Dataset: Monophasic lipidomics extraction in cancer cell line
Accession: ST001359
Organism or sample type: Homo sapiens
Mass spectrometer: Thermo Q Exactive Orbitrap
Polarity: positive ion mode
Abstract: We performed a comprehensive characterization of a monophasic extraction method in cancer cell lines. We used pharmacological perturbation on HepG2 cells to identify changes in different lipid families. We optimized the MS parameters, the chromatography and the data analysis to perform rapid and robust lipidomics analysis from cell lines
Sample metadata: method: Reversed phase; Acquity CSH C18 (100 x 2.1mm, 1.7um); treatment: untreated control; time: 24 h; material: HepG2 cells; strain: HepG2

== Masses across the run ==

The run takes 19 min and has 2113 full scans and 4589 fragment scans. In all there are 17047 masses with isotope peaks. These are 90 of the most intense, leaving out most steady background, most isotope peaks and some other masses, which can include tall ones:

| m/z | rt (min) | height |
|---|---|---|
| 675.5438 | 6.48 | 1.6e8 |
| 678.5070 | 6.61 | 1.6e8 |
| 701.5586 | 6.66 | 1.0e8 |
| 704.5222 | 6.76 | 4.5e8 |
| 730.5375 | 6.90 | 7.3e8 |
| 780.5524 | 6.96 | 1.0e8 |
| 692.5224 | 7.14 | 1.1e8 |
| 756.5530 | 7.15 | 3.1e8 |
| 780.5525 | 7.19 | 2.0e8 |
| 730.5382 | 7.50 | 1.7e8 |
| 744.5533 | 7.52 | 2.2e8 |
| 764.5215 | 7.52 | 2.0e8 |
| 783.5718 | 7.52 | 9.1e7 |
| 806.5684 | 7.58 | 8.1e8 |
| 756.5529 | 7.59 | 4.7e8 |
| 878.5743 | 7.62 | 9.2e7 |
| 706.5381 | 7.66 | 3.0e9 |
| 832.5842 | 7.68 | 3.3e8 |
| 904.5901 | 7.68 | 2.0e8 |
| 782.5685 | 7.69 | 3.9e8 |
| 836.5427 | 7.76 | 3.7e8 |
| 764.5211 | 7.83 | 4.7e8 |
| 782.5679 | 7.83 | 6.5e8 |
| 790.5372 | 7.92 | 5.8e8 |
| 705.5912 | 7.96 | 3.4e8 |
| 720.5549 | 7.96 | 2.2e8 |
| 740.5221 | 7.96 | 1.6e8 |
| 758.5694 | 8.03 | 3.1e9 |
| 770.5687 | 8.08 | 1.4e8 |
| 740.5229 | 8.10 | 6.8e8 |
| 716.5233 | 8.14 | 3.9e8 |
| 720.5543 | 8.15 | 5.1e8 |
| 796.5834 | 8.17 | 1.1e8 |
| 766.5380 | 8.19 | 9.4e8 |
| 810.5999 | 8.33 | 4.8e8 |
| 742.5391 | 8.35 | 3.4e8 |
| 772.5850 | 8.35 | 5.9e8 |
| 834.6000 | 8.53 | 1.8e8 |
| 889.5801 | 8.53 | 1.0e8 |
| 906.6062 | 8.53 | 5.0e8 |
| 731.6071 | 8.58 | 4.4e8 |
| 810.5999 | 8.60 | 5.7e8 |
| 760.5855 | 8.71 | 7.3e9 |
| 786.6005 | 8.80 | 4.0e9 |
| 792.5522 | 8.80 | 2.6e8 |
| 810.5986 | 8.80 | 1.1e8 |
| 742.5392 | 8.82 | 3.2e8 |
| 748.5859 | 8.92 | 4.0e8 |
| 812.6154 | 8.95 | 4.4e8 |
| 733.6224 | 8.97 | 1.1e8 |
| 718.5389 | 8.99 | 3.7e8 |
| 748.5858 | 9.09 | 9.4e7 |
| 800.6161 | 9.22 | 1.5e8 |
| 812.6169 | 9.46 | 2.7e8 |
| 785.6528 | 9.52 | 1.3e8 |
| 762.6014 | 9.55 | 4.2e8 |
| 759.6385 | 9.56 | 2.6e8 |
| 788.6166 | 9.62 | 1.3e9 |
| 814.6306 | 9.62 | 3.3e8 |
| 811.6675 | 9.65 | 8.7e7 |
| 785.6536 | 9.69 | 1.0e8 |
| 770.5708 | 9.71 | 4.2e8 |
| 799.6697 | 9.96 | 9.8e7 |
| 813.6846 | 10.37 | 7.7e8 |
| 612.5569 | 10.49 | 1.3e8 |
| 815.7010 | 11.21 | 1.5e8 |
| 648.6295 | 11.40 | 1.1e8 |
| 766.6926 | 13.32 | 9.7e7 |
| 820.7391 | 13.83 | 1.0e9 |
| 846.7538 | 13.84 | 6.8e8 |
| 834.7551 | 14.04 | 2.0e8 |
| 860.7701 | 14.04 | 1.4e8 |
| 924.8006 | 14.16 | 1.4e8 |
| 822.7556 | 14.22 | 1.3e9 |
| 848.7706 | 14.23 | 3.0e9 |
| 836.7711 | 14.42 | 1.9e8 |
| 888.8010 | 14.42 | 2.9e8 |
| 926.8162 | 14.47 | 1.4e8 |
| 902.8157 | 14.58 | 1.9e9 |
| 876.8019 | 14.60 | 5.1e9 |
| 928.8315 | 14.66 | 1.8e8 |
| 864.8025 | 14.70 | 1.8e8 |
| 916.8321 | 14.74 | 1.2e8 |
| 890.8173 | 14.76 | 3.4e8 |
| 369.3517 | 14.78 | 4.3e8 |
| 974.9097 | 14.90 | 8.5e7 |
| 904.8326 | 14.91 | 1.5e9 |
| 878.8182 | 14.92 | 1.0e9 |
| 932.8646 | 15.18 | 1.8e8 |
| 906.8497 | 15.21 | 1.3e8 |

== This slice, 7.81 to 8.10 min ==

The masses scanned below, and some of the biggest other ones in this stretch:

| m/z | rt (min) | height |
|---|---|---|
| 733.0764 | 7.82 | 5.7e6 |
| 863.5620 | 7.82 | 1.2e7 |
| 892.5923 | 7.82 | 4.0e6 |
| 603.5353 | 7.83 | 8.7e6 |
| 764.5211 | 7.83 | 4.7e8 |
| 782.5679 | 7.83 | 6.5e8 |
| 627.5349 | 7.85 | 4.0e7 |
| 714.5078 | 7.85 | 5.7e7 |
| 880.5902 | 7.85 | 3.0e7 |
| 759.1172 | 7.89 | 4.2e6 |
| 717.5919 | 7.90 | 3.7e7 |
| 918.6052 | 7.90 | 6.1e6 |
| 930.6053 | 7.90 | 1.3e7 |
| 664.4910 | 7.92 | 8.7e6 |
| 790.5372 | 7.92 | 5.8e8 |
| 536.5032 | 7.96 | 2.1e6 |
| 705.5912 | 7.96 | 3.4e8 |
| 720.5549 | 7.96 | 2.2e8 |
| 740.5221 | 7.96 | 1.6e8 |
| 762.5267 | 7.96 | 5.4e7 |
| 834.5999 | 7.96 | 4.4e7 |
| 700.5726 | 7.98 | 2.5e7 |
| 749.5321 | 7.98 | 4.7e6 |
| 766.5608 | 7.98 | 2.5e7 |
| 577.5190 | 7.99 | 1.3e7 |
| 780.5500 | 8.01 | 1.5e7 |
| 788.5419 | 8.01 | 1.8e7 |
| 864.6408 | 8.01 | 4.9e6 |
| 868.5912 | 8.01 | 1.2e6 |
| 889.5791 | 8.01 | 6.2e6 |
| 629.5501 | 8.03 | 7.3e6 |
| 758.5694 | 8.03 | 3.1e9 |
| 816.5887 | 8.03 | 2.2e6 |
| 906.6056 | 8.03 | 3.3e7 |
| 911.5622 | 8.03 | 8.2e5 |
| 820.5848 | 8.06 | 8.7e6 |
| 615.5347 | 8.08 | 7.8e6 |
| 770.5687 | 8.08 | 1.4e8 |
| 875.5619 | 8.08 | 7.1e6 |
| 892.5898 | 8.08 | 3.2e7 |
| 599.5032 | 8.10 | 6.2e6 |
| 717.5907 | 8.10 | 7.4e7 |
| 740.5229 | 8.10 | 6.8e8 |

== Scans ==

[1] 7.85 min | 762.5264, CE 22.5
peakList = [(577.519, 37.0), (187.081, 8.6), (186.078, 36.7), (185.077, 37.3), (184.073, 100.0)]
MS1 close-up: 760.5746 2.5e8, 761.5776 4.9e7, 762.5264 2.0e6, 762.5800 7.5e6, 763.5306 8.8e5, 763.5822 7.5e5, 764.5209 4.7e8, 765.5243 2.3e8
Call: [M+H]+ of PS 34:1, C40H76NO10P.
Annotated peaks: 184.073: C5H15NO4P+; 577.519: C37H69O4+ loss of C3H8NO6P

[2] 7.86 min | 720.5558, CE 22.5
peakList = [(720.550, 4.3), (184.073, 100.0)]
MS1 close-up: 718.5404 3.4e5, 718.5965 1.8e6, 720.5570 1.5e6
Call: [M+H]+ of PC 31:0, C39H78NO8P.
Annotated peaks: 184.073: C5H15NO4P+; 720.550: C39H79NO8P+ (precursor)

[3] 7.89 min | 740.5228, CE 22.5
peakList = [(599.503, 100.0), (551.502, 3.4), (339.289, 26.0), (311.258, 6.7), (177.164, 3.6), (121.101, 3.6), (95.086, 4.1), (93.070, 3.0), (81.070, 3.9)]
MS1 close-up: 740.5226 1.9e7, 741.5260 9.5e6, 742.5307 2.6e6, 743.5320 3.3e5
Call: Fragments are those of a phosphatidylethanolamine. Mass fits PE 36:4, C41H74NO8P, as [M+H]+.
Annotated peaks: 95.086: C7H11+; 311.258: C19H35O3+; 339.289: C21H39O3+; 599.503: C39H67O4+ loss of C2H8NO4P

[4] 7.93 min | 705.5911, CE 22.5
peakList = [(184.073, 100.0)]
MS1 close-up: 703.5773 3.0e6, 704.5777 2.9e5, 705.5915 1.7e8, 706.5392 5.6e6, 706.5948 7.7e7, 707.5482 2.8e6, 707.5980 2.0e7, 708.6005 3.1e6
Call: The ion is C39H82N2O6P+.
Annotated peaks: 184.073: C5H15NO4P+

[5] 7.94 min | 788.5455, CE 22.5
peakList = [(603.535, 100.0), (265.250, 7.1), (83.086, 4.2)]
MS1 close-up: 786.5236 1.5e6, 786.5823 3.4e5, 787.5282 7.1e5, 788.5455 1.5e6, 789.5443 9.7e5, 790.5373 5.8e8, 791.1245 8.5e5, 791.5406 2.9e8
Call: Fragments are those of a phosphatidylserine. Mass fits PS 36:2, C42H78NO10P, as [M+H]+.
Annotated peaks: 83.086: C6H11+; 603.535: C39H71O4+ loss of C3H8NO6P

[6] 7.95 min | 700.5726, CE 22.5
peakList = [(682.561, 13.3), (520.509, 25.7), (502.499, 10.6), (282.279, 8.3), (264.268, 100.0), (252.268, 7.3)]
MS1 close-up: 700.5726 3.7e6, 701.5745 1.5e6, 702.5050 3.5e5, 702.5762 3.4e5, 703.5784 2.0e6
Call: Level 3: HexCer 18:1;O2/16:0 | C40H77NO8 | [M+H]+.
Annotated peaks: 252.268: C17H34N+; 264.268: C18H34N+; 282.279: C18H36NO+; 502.499: C34H64NO+ loss of C6H14O7; 520.509: C34H66NO2+ loss of C6H12O6; 682.561: C40H76NO7+ loss of H2O

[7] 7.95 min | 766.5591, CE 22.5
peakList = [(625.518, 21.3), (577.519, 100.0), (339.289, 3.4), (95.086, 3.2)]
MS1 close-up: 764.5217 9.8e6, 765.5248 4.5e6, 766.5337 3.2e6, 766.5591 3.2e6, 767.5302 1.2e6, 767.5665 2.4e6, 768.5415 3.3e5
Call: Level 3: PG 34:1 | C40H77O10P | [M+NH4]+.
Annotated peaks: 577.519: C37H69O4+; 625.518: C34H74O7P+ loss of C6H7NO3

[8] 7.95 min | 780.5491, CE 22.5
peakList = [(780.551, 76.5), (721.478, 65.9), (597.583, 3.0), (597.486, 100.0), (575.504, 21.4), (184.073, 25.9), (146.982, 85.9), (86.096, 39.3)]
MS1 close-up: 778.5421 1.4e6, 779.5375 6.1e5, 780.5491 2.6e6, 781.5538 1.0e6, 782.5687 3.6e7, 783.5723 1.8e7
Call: C42H80NNaO8P+; most likely C42H80NO8P as [M+Na]+. No structure assigned.
Annotated peaks: 86.096: C5H12N+; 146.982: C2H5NaO4P+; 721.478: C39H71NaO8P+ loss of C3H9N; 780.551: C42H80NNaO8P+ (precursor)

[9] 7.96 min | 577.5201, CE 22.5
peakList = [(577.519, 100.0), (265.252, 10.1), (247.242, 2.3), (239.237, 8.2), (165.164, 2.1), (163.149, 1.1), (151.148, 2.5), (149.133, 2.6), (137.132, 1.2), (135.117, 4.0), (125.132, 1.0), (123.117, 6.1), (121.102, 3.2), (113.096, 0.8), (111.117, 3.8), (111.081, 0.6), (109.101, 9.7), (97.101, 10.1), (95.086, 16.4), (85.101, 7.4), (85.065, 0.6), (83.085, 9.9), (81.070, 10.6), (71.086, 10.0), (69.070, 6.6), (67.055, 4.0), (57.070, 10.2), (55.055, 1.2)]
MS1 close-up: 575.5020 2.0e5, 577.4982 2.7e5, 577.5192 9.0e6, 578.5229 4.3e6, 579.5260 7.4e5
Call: The ion is C37H69O4+.
Annotated peaks: 55.055: C4H7+; 57.070: C4H9+; 67.055: C5H7+; 69.070: C5H9+; 71.086: C5H11+; 81.070: C6H9+; 83.085: C6H11+; 85.101: C6H13+; 95.086: C7H11+; 97.101: C7H13+; 109.101: C8H13+; 111.117: C8H15+; 113.096: C7H13O+; 121.102: C9H13+; 123.117: C9H15+; 125.132: C9H17+; 135.117: C10H15+; 137.132: C10H17+; 149.133: C11H17+; 151.148: C11H19+; 163.149: C12H19+; 165.164: C12H21+; 239.237: C16H31O+; 247.242: C18H31+; 265.252: C18H33O+; 577.519: C37H69O4+ (precursor)

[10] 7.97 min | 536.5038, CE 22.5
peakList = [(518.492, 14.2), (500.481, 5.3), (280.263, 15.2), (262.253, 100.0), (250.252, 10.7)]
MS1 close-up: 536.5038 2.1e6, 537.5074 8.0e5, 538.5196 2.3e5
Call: C34H66NO3+; most likely C34H65NO3 as [M+H]+. No structure assigned. Class: Sphingolipids.
Annotated peaks: 250.252: C17H32N+; 262.253: C18H32N+; 280.263: C18H34NO+; 500.481: C34H62NO+ loss of 2 H2O; 518.492: C34H64NO2+ loss of H2O

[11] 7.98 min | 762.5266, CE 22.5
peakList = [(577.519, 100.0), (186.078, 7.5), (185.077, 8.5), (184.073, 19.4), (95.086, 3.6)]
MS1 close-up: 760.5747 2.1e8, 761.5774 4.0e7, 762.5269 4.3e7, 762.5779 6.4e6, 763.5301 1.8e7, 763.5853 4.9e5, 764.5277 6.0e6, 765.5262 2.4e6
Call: phosphatidylserine; PS 34:1; C40H76NO10P; [M+H]+.
Annotated peaks: 577.519: C37H69O4+ loss of C3H8NO6P

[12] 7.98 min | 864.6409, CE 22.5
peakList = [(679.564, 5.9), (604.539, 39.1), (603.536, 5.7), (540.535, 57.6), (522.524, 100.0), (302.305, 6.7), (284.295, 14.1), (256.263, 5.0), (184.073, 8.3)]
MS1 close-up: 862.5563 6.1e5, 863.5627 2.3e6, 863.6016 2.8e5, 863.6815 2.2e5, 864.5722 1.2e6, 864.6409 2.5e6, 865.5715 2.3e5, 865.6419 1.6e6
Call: C46H90NO13+; most likely C46H89NO13 as [M+H]+. No structure assigned.
Annotated peaks: 256.263: C16H34NO+; 284.295: C18H38NO+; 302.305: C18H40NO2+; 522.524: C34H68NO2+; 540.535: C34H70NO3+; 604.539: C39H72O4+•

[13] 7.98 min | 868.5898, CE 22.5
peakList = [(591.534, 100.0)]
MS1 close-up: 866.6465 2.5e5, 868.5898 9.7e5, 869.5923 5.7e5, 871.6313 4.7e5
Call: [M+NH4]+ of PI 35:1, C44H83O13P (rule-based lipid annotation).
Annotated peaks: 591.534: C38H71O4+

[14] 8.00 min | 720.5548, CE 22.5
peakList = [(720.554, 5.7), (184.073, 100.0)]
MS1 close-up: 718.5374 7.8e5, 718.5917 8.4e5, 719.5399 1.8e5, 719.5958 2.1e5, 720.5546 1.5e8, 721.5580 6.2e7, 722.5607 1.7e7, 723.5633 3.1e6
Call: The ion is C39H79NO8P+.
Annotated peaks: 184.073: C5H15NO4P+; 720.554: C39H79NO8P+ (precursor)

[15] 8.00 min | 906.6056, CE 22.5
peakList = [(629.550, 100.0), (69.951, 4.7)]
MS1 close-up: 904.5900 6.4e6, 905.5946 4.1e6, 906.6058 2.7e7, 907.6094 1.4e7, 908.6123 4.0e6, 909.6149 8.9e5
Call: Level 3: PI 38:3 | C47H85O13P | [M+NH4]+.
Annotated peaks: 629.550: C41H73O4+

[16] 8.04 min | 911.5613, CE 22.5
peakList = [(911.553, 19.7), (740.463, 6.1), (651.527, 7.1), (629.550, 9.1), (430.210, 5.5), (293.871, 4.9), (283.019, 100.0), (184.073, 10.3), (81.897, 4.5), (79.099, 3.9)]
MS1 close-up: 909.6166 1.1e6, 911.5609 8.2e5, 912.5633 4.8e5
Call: [M+Na]+ of PI 38:3, C47H85O13P.
Annotated peaks: 283.019: C6H13NaO9P+; 911.553: C47H85NaO13P+ (precursor)

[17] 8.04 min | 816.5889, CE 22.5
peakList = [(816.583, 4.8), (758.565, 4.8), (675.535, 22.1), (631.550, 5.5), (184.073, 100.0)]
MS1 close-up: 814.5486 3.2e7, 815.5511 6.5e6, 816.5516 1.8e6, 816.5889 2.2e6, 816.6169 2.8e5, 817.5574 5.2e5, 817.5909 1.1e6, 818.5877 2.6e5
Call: ether phosphatidylcholine; PC O-40:8; C48H82NO7P; [M+H]+.
Annotated peaks: 184.073: C5H15NO4P+; 816.583: C48H83NO7P+ (precursor)

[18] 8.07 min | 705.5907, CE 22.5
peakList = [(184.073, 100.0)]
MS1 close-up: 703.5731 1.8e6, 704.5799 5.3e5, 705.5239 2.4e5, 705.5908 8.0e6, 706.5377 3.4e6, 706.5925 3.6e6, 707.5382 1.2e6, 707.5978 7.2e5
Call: The ion is C39H82N2O6P+.
Annotated peaks: 184.073: C5H15NO4P+

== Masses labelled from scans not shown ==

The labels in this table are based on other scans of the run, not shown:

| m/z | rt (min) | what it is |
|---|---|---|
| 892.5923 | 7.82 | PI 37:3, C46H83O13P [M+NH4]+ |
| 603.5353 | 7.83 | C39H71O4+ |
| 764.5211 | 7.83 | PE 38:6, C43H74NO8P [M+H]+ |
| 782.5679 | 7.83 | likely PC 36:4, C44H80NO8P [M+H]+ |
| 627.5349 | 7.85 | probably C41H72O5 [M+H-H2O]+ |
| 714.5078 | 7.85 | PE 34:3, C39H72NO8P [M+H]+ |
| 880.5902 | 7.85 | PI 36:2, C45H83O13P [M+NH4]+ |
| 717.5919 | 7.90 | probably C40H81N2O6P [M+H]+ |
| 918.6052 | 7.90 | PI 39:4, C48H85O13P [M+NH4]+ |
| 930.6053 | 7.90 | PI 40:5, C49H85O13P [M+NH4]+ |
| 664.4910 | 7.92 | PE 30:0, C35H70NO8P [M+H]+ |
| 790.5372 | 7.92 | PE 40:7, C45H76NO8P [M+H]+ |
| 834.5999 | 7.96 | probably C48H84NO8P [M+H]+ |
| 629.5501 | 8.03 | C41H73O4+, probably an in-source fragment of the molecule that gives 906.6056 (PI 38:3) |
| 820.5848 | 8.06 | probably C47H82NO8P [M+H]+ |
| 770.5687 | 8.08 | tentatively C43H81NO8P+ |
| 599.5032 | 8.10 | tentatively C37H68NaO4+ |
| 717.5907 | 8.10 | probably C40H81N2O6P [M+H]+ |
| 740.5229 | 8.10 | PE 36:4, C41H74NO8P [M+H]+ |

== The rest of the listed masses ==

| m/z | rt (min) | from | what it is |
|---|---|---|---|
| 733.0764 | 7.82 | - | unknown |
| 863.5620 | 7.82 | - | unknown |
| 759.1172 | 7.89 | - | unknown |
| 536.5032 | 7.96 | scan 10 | probably C34H65NO3 [M+H]+ |
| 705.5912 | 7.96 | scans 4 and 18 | C39H82N2O6P+ |
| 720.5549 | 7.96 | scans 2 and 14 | PC 31:0, C39H78NO8P [M+H]+ |
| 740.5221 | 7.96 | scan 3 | PE 36:4, C41H74NO8P [M+H]+ |
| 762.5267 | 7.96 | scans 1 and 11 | PS 34:1, C40H76NO10P [M+H]+ |
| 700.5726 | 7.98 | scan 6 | HexCer 18:1;O2/16:0, C40H77NO8 [M+H]+ |
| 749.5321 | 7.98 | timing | probably [M+H]+ of the molecule that gives 766.5608 (PG 34:1 or its isomer BMP) |
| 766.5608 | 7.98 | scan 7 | PG 34:1 or its isomer BMP, C40H77O10P [M+NH4]+ |
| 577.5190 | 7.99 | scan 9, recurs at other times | C37H69O4+ (perhaps background, or a peak's tail) |
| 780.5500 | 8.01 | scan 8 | probably C42H80NO8P [M+Na]+ |
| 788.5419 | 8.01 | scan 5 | PS 36:2, C42H78NO10P [M+H]+ |
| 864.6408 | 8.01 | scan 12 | probably C46H89NO13 [M+H]+ |
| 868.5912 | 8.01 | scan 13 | PI 35:1, C44H83O13P [M+NH4]+ |
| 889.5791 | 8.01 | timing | probably [M+H]+ of the molecule that gives 906.6056 (PI 38:3) |
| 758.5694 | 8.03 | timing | probably [M+H]+ of the molecule that gives 780.5500 (C42H80NO8P) |
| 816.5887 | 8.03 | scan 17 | PC O-40:8, C48H82NO7P [M+H]+ |
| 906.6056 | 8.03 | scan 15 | PI 38:3, C47H85O13P [M+NH4]+ |
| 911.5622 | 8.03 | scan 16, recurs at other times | PI 38:3, C47H85O13P [M+Na]+ (perhaps background, or a peak's tail) |
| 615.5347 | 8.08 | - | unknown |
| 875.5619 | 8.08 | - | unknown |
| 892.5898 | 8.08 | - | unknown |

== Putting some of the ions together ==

- At 7.98 min, 2 masses probably come from one molecule, PG 34:1 or its isomer BMP (C40H77O10P): 766.5608 [M+NH4]+ and 749.5321 [M+H]+.
- At 8.01 min, 2 masses probably come from one molecule, C42H80NO8P: 780.5500 [M+Na]+ and 758.5694 [M+H]+.
- At 8.03 min, 3 masses probably come from one molecule, PI 38:3 (C47H85O13P): 906.6056 [M+NH4]+, 889.5791 [M+H]+ and 629.5501 fragment.